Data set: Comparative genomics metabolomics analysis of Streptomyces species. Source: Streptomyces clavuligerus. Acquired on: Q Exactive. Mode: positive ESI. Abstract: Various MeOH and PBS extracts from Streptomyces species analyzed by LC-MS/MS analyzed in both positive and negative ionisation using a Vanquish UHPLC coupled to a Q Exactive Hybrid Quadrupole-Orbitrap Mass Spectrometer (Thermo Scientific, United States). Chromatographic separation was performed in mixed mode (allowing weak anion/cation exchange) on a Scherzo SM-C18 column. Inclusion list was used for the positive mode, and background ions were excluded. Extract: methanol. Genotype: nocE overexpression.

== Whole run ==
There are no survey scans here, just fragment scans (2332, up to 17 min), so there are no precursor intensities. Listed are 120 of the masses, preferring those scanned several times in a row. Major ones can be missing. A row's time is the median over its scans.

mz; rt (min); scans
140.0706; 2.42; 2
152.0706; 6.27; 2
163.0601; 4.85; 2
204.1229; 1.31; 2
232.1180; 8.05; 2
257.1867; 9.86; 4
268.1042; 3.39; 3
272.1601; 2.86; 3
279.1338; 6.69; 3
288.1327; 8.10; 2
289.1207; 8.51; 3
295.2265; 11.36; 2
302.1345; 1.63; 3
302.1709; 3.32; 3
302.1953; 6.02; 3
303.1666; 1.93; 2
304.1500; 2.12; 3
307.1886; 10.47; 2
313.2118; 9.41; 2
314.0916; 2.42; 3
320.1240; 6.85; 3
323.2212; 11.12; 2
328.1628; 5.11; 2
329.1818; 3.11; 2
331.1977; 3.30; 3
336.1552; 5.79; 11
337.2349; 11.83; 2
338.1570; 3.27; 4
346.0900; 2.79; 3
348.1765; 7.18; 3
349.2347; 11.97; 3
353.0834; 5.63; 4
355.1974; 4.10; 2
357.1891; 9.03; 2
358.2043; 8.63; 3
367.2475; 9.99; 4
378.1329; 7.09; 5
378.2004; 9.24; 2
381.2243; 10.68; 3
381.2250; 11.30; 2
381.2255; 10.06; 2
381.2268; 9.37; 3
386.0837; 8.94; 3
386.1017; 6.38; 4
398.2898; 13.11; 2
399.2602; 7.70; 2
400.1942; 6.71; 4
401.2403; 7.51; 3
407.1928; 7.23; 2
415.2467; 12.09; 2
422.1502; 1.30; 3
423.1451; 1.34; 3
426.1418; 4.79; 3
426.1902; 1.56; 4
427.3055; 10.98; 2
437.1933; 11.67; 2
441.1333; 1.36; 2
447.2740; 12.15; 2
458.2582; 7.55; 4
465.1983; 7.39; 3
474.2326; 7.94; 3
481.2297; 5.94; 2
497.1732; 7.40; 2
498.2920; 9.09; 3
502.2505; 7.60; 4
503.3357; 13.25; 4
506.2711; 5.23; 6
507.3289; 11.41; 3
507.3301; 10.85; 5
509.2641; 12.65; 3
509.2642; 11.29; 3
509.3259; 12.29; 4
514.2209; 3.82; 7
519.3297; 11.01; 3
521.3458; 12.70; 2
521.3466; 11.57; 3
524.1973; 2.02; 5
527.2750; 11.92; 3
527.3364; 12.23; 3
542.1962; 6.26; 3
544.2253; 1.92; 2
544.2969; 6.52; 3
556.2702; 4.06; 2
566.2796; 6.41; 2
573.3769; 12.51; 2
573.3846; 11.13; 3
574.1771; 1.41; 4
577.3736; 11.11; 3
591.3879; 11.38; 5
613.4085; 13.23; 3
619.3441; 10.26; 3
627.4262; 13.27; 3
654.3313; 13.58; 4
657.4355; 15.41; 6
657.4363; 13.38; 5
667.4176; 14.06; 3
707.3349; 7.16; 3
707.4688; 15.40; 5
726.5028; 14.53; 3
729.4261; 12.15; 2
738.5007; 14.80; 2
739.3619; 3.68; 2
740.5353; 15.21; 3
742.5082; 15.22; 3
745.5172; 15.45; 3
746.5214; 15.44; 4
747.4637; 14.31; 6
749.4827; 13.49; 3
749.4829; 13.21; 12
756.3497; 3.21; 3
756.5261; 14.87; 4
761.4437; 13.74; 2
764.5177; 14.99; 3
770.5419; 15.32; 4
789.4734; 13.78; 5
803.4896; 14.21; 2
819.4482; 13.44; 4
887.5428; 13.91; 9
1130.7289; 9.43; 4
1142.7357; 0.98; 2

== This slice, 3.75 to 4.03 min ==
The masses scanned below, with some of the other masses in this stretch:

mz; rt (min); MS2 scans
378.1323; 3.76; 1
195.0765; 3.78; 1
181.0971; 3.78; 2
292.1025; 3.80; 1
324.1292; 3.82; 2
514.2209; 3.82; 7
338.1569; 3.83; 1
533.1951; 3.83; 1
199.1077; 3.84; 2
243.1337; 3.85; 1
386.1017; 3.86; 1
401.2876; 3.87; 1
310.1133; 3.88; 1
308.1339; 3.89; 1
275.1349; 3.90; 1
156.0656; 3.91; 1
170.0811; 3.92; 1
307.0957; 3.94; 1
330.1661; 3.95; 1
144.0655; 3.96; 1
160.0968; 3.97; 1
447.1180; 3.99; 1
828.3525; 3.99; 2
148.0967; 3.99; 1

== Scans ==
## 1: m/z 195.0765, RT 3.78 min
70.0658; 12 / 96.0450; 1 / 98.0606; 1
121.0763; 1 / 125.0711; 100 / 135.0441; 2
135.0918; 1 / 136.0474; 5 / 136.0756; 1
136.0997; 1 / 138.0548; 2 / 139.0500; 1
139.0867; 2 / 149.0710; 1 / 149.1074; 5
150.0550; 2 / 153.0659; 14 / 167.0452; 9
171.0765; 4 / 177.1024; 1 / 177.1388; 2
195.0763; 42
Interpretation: The ion is C9H11N2O3+. Estimated probability 1.00.
Annotated peaks: 70.0658 C4H8N+ | 125.0711 C6H9N2O+ | 153.0659 C7H9N2O2+ | 167.0452 C7H7N2O3+ | 195.0763 C9H11N2O3+ precursor

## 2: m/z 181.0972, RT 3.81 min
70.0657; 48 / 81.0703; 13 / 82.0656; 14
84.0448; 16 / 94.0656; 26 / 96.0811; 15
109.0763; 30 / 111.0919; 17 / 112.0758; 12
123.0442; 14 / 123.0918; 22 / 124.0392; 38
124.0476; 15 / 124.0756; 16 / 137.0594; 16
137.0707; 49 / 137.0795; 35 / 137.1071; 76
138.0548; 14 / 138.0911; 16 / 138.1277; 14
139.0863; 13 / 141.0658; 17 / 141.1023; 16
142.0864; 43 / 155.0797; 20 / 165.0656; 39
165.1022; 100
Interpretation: Tentative composition C9H13N2O2+. A better scan would help confirm this. Estimated probability 0.82.
Annotated peaks: 70.0657 C4H8N+ | 81.0703 C6H9+ | 82.0656 C5H8N+ | 84.0448 C4H6NO+ | 94.0656 C6H8N+ | 96.0811 C6H10N+ | 109.0763 C6H9N2+ | 111.0919 C6H11N2+ | 112.0758 C6H10NO+ | 123.0442 C7H7O2+ | 123.0918 C7H11N2+ | 124.0392 C6H6NO2+ | 124.0756 C7H10NO+ | 137.0594 C8H9O2+ | 137.0707 C7H9N2O+ | 137.1071 C8H13N2+ | 138.0548 C7H8NO2+ | 138.0911 C8H12NO+ | 139.0863 C7H11N2O+ | 141.0658 C6H9N2O2+ | 142.0864 C7H12NO2+ | 165.0656 C8H9N2O2+

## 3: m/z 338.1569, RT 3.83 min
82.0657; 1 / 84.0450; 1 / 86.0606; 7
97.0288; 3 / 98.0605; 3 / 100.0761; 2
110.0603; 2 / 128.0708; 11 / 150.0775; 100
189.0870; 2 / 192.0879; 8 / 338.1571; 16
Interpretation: Ion C13H20N7O4+, likely [M+H]+ of C13H19N7O4; structure open. Estimated probability 0.82.
Annotated peaks: 86.0606 C4H8NO+ | 128.0708 C6H10NO2+ | 150.0775 C6H8N5+ | 192.0879 C8H10N5O+ | 338.1571 C13H20N7O4+ precursor

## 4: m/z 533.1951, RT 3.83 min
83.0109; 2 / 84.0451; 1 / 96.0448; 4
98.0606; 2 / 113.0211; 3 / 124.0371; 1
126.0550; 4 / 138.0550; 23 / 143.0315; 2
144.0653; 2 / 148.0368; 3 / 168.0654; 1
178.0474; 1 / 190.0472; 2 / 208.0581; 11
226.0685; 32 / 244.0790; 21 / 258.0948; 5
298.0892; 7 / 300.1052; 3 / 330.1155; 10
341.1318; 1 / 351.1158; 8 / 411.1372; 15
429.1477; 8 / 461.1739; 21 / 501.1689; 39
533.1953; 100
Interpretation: Ion C20H34N2NaO13+, likely [M+Na]+ of C20H34N2O13; structure open. Estimated probability 0.99. Class: Organooxygen compounds.
Annotated peaks: 83.0109 C2H4NaO2+ | 96.0448 C5H6NO+ | 113.0211 C3H6NaO3+ | 126.0550 C6H8NO2+ | 138.0550 C7H8NO2+ | 143.0315 C4H8NaO4+ | 144.0653 C6H10NO3+ | 148.0368 C6H7NNaO2+ | 190.0472 C8H9NNaO3+ | 208.0581 C8H11NNaO4+ | 226.0685 C8H13NNaO5+ | 244.0790 C8H15NNaO6+ | 258.0948 C9H17NNaO6+ | 298.0892 C11H17NNaO7+ | 300.1052 C11H19NNaO7+ | 330.1155 C12H21NNaO8+ | 351.1158 C14H20N2NaO7+ | 411.1372 C16H24N2NaO9+ | 429.1477 C16H26N2NaO10+ | 461.1739 C17H30N2NaO11+ | 501.1689 C19H30N2NaO12+ | 533.1953 C20H34N2NaO13+ precursor
Candidates for C20H34N2O13 [M+Na]+, with the chance of each: COC1OC(CO)C(OC2OC(CO)C(O)C(O)C2NC(C)=O)C(OC(C)C(=O)O)C1NC(C)=O (in silico), p=0.18 | something else, p=0.82

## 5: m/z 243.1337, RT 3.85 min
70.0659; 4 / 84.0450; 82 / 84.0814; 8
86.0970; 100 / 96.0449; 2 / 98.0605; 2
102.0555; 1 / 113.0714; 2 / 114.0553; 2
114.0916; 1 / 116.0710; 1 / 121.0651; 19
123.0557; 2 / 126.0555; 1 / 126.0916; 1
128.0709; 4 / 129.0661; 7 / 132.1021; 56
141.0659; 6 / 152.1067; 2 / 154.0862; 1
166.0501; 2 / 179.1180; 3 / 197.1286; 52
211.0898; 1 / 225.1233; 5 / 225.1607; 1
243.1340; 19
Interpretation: Ion C11H19N2O4+, likely [M+H]+ of C11H18N2O4; structure open. Estimated probability 0.81. Class: Carboxylic acids and derivatives.
Annotated peaks: 70.0659 C4H8N+ | 84.0450 C4H6NO+ | 84.0814 C5H10N+ | 86.0970 C5H12N+ | 121.0651 C8H9O+ | 128.0709 C6H10NO2+ | 129.0661 C5H9N2O2+ | 132.1021 C6H14NO2+ | 141.0659 C6H9N2O2+ | 197.1286 C10H17N2O2+ | 225.1233 C11H17N2O3+ | 243.1340 C11H19N2O4+ precursor
Candidates for C11H18N2O4 [M+H]+, with the chance of each: 3-(5-butan-2-yl-3,6-dioxopiperazin-2-yl)propanoic acid, CCC(C)C1NC(=O)C(CCC(=O)O)NC1=O, p=0.04 | PyroglutamylIsoleucine, CCC(C)C(NC(=O)C1CCC(=O)N1)C(=O)O, p=0.04 | Pyroglutamylleucine, CC(C)CC(NC(=O)C1CCC(=O)N1)C(=O)O, p=0.04 | something else, p=0.88

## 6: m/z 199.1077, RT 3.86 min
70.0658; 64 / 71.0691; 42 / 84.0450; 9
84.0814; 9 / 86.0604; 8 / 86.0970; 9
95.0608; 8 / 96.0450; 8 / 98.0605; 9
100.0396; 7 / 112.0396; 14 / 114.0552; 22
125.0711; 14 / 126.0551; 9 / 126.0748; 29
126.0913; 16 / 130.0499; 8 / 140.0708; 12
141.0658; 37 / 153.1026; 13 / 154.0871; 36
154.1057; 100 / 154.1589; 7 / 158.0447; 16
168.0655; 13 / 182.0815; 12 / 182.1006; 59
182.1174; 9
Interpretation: Tentative composition C9H15N2O3+. Estimated probability 0.78.
Annotated peaks: 70.0658 C4H8N+ | 84.0450 C4H6NO+ | 84.0814 C5H10N+ | 86.0604 C4H8NO+ | 86.0970 C5H12N+ | 95.0608 C5H7N2+ | 96.0450 C5H6NO+ | 98.0605 C5H8NO+ | 100.0396 C4H6NO2+ | 112.0396 C5H6NO2+ | 114.0552 C5H8NO2+ | 125.0711 C6H9N2O+ | 126.0551 C6H8NO2+ | 126.0913 C7H12NO+ | 130.0499 C5H8NO3+ | 140.0708 C7H10NO2+ | 141.0658 C6H9N2O2+ | 153.1026 C8H13N2O+ | 154.0871 C8H12NO2+ | 168.0655 C8H10NO3+ | 182.0815 C9H12NO3+

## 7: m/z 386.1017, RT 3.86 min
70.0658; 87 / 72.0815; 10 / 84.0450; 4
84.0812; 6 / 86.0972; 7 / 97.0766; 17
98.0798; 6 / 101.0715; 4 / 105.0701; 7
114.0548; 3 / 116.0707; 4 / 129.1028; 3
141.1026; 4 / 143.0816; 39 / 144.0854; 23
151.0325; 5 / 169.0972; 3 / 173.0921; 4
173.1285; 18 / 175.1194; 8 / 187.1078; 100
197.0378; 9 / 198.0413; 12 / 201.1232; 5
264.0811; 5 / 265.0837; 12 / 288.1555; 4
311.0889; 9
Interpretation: Tentative composition C15H20N3O7S+. This ion alone may not settle the call. Estimated probability 0.57.
Annotated peaks: 70.0658 C4H8N+ | 72.0815 C4H10N+ | 84.0812 C5H10N+ | 86.0972 C5H12N+ | 97.0766 C5H9N2+ | 101.0715 C4H9N2O+ | 105.0701 C8H9+ | 143.0816 C6H11N2O2+ | 151.0325 C7H7N2S+ | 187.1078 C8H15N2O3+ | 197.0378 C8H9N2O2S+ | 201.1232 C9H17N2O3+ | 264.0811 C12H14N3O2S+

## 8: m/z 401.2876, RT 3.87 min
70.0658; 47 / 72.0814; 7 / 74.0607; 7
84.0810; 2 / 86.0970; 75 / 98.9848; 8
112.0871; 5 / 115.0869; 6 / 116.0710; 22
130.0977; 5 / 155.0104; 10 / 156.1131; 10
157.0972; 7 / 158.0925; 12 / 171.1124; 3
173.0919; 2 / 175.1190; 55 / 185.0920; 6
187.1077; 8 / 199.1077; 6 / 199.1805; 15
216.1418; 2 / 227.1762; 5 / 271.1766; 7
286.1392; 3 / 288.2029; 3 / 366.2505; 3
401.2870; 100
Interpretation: isoleucylleucylarginine, CCC(C)C(N)C(=O)NC(CC(C)C)C(=O)NC(CCCN=C(N)N)C(=O)O or a close isomer (C18H36N6O4, [M+H]+). Estimated probability 0.95. Class: Polypeptides.
Annotated peaks: 70.0658 C4H8N+ | 72.0814 C4H10N+ | 74.0607 C3H8NO+ | 86.0970 C5H12N+ | 112.0871 C5H10N3+ | 115.0869 C5H11N2O+ | 116.0710 C5H10NO2+ | 130.0977 C5H12N3O+ | 156.1131 C7H14N3O+ | 157.0972 C7H13N2O2+ | 158.0925 C6H12N3O2+ | 175.1190 C6H15N4O2+ | 185.0920 C8H13N2O3+ | 187.1077 C8H15N2O3+ | 199.1077 C9H15N2O3+ | 199.1805 C11H23N2O+ | 227.1762 C12H23N2O2+ | 271.1766 C12H23N4O3+ | 366.2505 C18H32N5O3+ | 401.2870 C18H37N6O4+ precursor

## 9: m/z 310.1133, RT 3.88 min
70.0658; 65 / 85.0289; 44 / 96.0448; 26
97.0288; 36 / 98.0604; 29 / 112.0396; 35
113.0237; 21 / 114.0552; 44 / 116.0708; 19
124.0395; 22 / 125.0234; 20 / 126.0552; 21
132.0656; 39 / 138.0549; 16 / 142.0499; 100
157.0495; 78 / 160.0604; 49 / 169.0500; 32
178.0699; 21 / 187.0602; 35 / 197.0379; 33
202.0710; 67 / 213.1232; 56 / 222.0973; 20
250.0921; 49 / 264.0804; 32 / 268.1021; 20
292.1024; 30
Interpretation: Ion C11H20NO9+, likely [M+H]+ of C11H19NO9; structure open. Estimated probability 0.90.
Annotated peaks: 70.0658 C4H8N+ | 85.0289 C4H5O2+ | 96.0448 C5H6NO+ | 97.0288 C5H5O2+ | 98.0604 C5H8NO+ | 112.0396 C5H6NO2+ | 113.0237 C5H5O3+ | 114.0552 C5H8NO2+ | 116.0708 C5H10NO2+ | 124.0395 C6H6NO2+ | 125.0234 C6H5O3+ | 126.0552 C6H8NO2+ | 132.0656 C5H10NO3+ | 138.0549 C7H8NO2+ | 142.0499 C6H8NO3+ | 157.0495 C7H9O4+ | 160.0604 C6H10NO4+ | 169.0500 C8H9O4+ | 187.0602 C8H11O5+ | 202.0710 C8H12NO5+ | 222.0973 C8H16NO6+ | 250.0921 C9H16NO7+ | 268.1021 C9H18NO8+ | 292.1024 C11H18NO8+

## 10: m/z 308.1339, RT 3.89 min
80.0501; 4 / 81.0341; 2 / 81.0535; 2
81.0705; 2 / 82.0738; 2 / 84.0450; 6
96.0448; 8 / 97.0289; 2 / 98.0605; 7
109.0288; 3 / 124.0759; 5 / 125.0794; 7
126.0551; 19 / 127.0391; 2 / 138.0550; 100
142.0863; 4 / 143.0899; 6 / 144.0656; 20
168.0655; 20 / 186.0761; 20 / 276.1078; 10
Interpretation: Ion C12H22NO8+, likely [M+H]+ of C12H21NO8; structure open. Estimated probability 0.99.
Annotated peaks: 84.0450 C4H6NO+ | 96.0448 C5H6NO+ | 98.0605 C5H8NO+ | 124.0759 C7H10NO+ | 126.0551 C6H8NO2+ | 138.0550 C7H8NO2+ | 142.0863 C7H12NO2+ | 144.0656 C6H10NO3+ | 168.0655 C8H10NO3+ | 186.0761 C8H12NO4+ | 276.1078 C11H18NO7+
Candidates for C12H21NO8 [M+H]+, with the chance of each: COC1OC(CO)C(O)C(OC(C)C(=O)O)C1NC(C)=O, p=0.47 | something else, p=0.53

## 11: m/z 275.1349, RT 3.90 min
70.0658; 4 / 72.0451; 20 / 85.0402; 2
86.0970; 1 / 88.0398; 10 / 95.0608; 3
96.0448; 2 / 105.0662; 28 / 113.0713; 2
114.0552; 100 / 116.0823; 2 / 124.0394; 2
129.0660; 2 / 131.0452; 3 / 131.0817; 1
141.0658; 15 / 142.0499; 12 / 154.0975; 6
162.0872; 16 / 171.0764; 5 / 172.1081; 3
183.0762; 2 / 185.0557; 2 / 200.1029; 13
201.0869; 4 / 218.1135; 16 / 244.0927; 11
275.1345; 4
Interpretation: Ion C10H19N4O5+, likely [M+H]+ of C10H18N4O5; structure open. Estimated probability 0.99.
Annotated peaks: 72.0451 C3H6NO+ | 88.0398 C3H6NO2+ | 105.0662 C3H9N2O2+ | 114.0552 C5H8NO2+ | 141.0658 C6H9N2O2+ | 142.0499 C6H8NO3+ | 154.0975 C7H12N3O+ | 162.0872 C5H12N3O3+ | 171.0764 C7H11N2O3+ | 200.1029 C8H14N3O3+ | 218.1135 C8H16N3O4+ | 244.0927 C9H14N3O5+ | 275.1345 C10H19N4O5+ precursor

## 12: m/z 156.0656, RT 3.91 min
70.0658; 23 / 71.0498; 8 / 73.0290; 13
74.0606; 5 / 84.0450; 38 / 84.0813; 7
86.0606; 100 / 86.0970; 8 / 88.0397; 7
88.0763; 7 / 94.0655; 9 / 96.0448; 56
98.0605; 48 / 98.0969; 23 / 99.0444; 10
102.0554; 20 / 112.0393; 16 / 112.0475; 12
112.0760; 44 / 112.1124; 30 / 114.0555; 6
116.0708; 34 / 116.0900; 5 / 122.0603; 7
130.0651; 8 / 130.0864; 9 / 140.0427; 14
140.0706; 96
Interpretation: The ion is C7H10NO3+. Estimated probability 1.00.
Annotated peaks: 70.0658 C4H8N+ | 71.0498 C4H7O+ | 73.0290 C3H5O2+ | 74.0606 C3H8NO+ | 84.0450 C4H6NO+ | 84.0813 C5H10N+ | 86.0606 C4H8NO+ | 88.0397 C3H6NO2+ | 94.0655 C6H8N+ | 96.0448 C5H6NO+ | 98.0605 C5H8NO+ | 99.0444 C5H7O2+ | 102.0554 C4H8NO2+ | 112.0393 C5H6NO2+ | 112.0760 C6H10NO+ | 114.0555 C5H8NO2+

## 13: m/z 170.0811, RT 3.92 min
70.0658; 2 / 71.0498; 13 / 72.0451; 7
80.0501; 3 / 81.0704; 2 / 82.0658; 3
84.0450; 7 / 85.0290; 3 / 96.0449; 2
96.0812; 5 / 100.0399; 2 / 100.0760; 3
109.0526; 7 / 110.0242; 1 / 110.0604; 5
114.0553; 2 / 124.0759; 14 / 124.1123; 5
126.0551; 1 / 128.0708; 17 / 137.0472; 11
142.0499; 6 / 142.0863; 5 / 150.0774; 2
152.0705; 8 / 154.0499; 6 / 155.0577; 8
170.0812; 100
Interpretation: Ion C8H12NO3+, likely [M+H]+ of C8H11NO3; structure open. Estimated probability 0.82.
Annotated peaks: 70.0658 C4H8N+ | 71.0498 C4H7O+ | 72.0451 C3H6NO+ | 80.0501 C5H6N+ | 81.0704 C6H9+ | 82.0658 C5H8N+ | 84.0450 C4H6NO+ | 85.0290 C4H5O2+ | 96.0449 C5H6NO+ | 96.0812 C6H10N+ | 100.0399 C4H6NO2+ | 100.0760 C5H10NO+ | 109.0526 C6H7NO+• | 110.0242 C5H4NO2+ | 110.0604 C6H8NO+ | 114.0553 C5H8NO2+ | 124.0759 C7H10NO+ | 126.0551 C6H8NO2+ | 128.0708 C6H10NO2+ | 137.0472 C7H7NO2+• | 142.0499 C6H8NO3+ | 142.0863 C7H12NO2+ | 152.0705 C8H10NO2+ | 154.0499 C7H8NO3+ | 155.0577 C7H9NO3+• | 170.0812 C8H12NO3+ precursor

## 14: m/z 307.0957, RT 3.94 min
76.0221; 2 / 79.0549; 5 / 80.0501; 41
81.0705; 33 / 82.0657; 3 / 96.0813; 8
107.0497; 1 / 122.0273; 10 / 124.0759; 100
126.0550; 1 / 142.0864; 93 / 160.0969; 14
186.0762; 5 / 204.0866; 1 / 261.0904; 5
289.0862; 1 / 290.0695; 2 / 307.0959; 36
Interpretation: Ion C11H19N2O6S+, likely [M+H]+ of C11H18N2O6S; structure open. Estimated probability 0.87.
Annotated peaks: 79.0549 C6H7+ | 80.0501 C5H6N+ | 81.0705 C6H9+ | 96.0813 C6H10N+ | 122.0273 C3H8NO2S+ | 124.0759 C7H10NO+ | 142.0864 C7H12NO2+ | 160.0969 C7H14NO3+ | 186.0762 C8H12NO4+ | 261.0904 C10H17N2O4S+ | 307.0959 C11H19N2O6S+ precursor

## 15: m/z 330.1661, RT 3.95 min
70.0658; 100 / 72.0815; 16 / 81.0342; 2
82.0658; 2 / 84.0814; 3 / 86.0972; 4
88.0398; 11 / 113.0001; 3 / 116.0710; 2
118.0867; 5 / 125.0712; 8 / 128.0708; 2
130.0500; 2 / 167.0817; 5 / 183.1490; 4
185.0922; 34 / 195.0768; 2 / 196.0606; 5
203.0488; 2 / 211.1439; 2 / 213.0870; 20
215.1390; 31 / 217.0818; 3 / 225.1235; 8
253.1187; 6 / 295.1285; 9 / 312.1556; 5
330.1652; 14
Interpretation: [M+H]+ of C14H23N3O6; a weak lead is Asp-Pro-Val, CC(C)C(NC(=O)C1CCCN1C(=O)C(N)CC(=O)O)C(=O)O or something close to it. Estimated probability 0.68.
Annotated peaks: 70.0658 C4H8N+ | 72.0815 C4H10N+ | 86.0972 C5H12N+ | 88.0398 C3H6NO2+ | 118.0867 C5H12NO2+ | 125.0712 C6H9N2O+ | 167.0817 C8H11N2O2+ | 185.0922 C8H13N2O3+ | 196.0606 C9H10NO4+ | 213.0870 C9H13N2O4+ | 215.1390 C10H19N2O3+ | 225.1235 C11H17N2O3+ | 253.1187 C12H17N2O4+ | 295.1285 C14H19N2O5+ | 312.1556 C14H22N3O5+ | 330.1652 C14H24N3O6+ precursor

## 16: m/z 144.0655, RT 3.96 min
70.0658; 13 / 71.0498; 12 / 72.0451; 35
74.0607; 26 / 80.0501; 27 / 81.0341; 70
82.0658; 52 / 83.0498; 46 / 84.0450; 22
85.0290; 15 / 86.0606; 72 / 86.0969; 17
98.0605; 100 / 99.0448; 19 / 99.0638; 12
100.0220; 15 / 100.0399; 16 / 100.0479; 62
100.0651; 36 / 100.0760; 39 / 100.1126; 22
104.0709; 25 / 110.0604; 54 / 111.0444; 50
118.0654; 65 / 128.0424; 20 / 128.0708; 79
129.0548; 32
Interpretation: The ion is C6H10NO3+. Estimated probability 0.99.
Annotated peaks: 70.0658 C4H8N+ | 71.0498 C4H7O+ | 72.0451 C3H6NO+ | 74.0607 C3H8NO+ | 80.0501 C5H6N+ | 81.0341 C5H5O+ | 82.0658 C5H8N+ | 83.0498 C5H7O+ | 84.0450 C4H6NO+ | 85.0290 C4H5O2+ | 86.0606 C4H8NO+ | 98.0605 C5H8NO+ | 99.0448 C5H7O2+ | 100.0399 C4H6NO2+ | 100.0760 C5H10NO+

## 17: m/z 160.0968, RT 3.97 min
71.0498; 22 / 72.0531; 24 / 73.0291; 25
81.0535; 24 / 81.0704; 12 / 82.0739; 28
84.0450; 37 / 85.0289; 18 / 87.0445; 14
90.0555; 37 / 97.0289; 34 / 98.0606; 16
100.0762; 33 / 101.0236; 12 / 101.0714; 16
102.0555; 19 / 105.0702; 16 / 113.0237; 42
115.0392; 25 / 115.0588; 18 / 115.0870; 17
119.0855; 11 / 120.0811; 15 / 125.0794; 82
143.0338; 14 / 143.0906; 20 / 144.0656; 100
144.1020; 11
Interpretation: Ion C7H14NO3+, likely [M+H]+ of C7H13NO3; structure open. Estimated probability 0.78.
Annotated peaks: 71.0498 C4H7O+ | 73.0291 C3H5O2+ | 81.0704 C6H9+ | 84.0450 C4H6NO+ | 85.0289 C4H5O2+ | 87.0445 C4H7O2+ | 90.0555 C3H8NO2+ | 97.0289 C5H5O2+ | 98.0606 C5H8NO+ | 100.0762 C5H10NO+ | 101.0236 C4H5O3+ | 102.0555 C4H8NO2+ | 115.0392 C5H7O3+ | 144.0656 C6H10NO3+

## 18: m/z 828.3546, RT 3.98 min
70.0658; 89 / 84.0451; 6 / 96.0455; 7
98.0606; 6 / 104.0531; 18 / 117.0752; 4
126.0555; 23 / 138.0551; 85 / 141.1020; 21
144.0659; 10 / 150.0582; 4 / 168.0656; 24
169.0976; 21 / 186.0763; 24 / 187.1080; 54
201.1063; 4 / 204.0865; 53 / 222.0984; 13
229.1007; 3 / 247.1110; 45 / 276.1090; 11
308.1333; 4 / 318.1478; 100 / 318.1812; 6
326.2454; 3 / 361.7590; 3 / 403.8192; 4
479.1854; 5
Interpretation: Fragments with one fitting formula: 169.0976 C8H13N2O2+, 168.0656 C8H10NO3+, 144.0659 C6H10NO3+, 141.1020 C7H13N2O+, 138.0551 C7H8NO2+, 126.0555 C6H8NO2+, 98.0606 C5H8NO+.

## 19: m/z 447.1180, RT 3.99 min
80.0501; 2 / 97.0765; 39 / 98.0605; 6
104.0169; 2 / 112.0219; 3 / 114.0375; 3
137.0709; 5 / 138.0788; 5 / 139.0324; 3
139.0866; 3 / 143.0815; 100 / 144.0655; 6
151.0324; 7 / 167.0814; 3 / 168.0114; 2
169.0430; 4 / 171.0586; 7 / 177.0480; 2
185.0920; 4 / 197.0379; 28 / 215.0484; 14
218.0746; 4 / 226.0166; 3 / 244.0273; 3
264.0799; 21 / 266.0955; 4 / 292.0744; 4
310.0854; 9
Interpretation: [M+H]+ of C16H22N4O9S; best candidate, uncertain: Cephamycin C, COC1(NC(=O)CCCC(N)C(=O)O)C(=O)N2C(C(=O)O)=C(COC(N)=O)CSC21. Estimated probability 0.69.
Annotated peaks: 97.0765 C5H9N2+ | 98.0605 C5H8NO+ | 137.0709 C7H9N2O+ | 143.0815 C6H11N2O2+ | 144.0655 C6H10NO3+ | 151.0324 C7H7N2S+ | 171.0586 C7H11N2OS+ | 185.0920 C8H13N2O3+ | 215.0484 C8H11N2O3S+ | 264.0799 C12H14N3O2S+ | 266.0955 C12H16N3O2S+ | 310.0854 C13H16N3O4S+
Candidates for C16H22N4O9S [M+H]+, with the chance of each: Cephamycin C, COC1(NC(=O)CCCC(N)C(=O)O)C(=O)N2C(C(=O)O)=C(COC(N)=O)CSC21, p=0.69 | something else, p=0.31

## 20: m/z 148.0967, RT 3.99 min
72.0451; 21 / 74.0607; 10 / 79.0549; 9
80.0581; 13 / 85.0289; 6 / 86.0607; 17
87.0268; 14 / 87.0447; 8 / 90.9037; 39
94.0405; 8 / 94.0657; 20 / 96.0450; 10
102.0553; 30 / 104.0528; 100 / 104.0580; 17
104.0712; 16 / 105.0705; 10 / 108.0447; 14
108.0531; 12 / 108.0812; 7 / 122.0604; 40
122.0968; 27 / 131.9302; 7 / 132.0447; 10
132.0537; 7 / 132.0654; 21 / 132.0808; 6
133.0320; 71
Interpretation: The ion is C6H14NO3+. Much of the strong signal is not assigned to this ion.

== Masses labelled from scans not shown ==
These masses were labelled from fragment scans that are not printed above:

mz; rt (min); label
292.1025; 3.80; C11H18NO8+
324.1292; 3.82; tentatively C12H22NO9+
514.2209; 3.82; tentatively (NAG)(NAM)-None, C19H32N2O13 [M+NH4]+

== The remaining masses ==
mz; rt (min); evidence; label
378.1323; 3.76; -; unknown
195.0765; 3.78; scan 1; C9H11N2O3+
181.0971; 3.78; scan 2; tentatively C9H13N2O2+
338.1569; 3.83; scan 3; probably C13H19N7O4 [M+H]+
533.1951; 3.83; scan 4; probably C20H34N2O13 [M+Na]+
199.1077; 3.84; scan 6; tentatively C9H15N2O3+
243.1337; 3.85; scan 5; probably C11H18N2O4 [M+H]+
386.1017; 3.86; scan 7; tentatively C15H20N3O7S+
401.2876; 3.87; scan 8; isoleucylleucylarginine or an isomer, C18H36N6O4 [M+H]+
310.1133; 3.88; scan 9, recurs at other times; probably C11H19NO9 [M+H]+ (perhaps background, or a peak's tail)
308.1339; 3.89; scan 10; probably C12H21NO8 [M+H]+
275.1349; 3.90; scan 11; probably C10H18N4O5 [M+H]+
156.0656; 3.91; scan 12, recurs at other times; C7H10NO3+ (perhaps background, or a peak's tail)
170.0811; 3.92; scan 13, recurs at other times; probably C8H11NO3 [M+H]+ (perhaps background, or a peak's tail)
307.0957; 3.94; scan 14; probably C11H18N2O6S [M+H]+
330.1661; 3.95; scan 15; tentatively Asp-Pro-Val or an isomer, C14H23N3O6 [M+H]+
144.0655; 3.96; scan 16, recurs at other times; C6H10NO3+ (perhaps background, or a peak's tail)
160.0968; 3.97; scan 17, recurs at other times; probably C7H13NO3 [M+H]+ (perhaps background, or a peak's tail)
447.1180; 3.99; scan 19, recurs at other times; tentatively Cephamycin C, C16H22N4O9S [M+H]+ (perhaps background, or a peak's tail)
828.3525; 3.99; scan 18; unknown
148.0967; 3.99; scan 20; probably C6H14NO3+ (the spectrum may be mixed)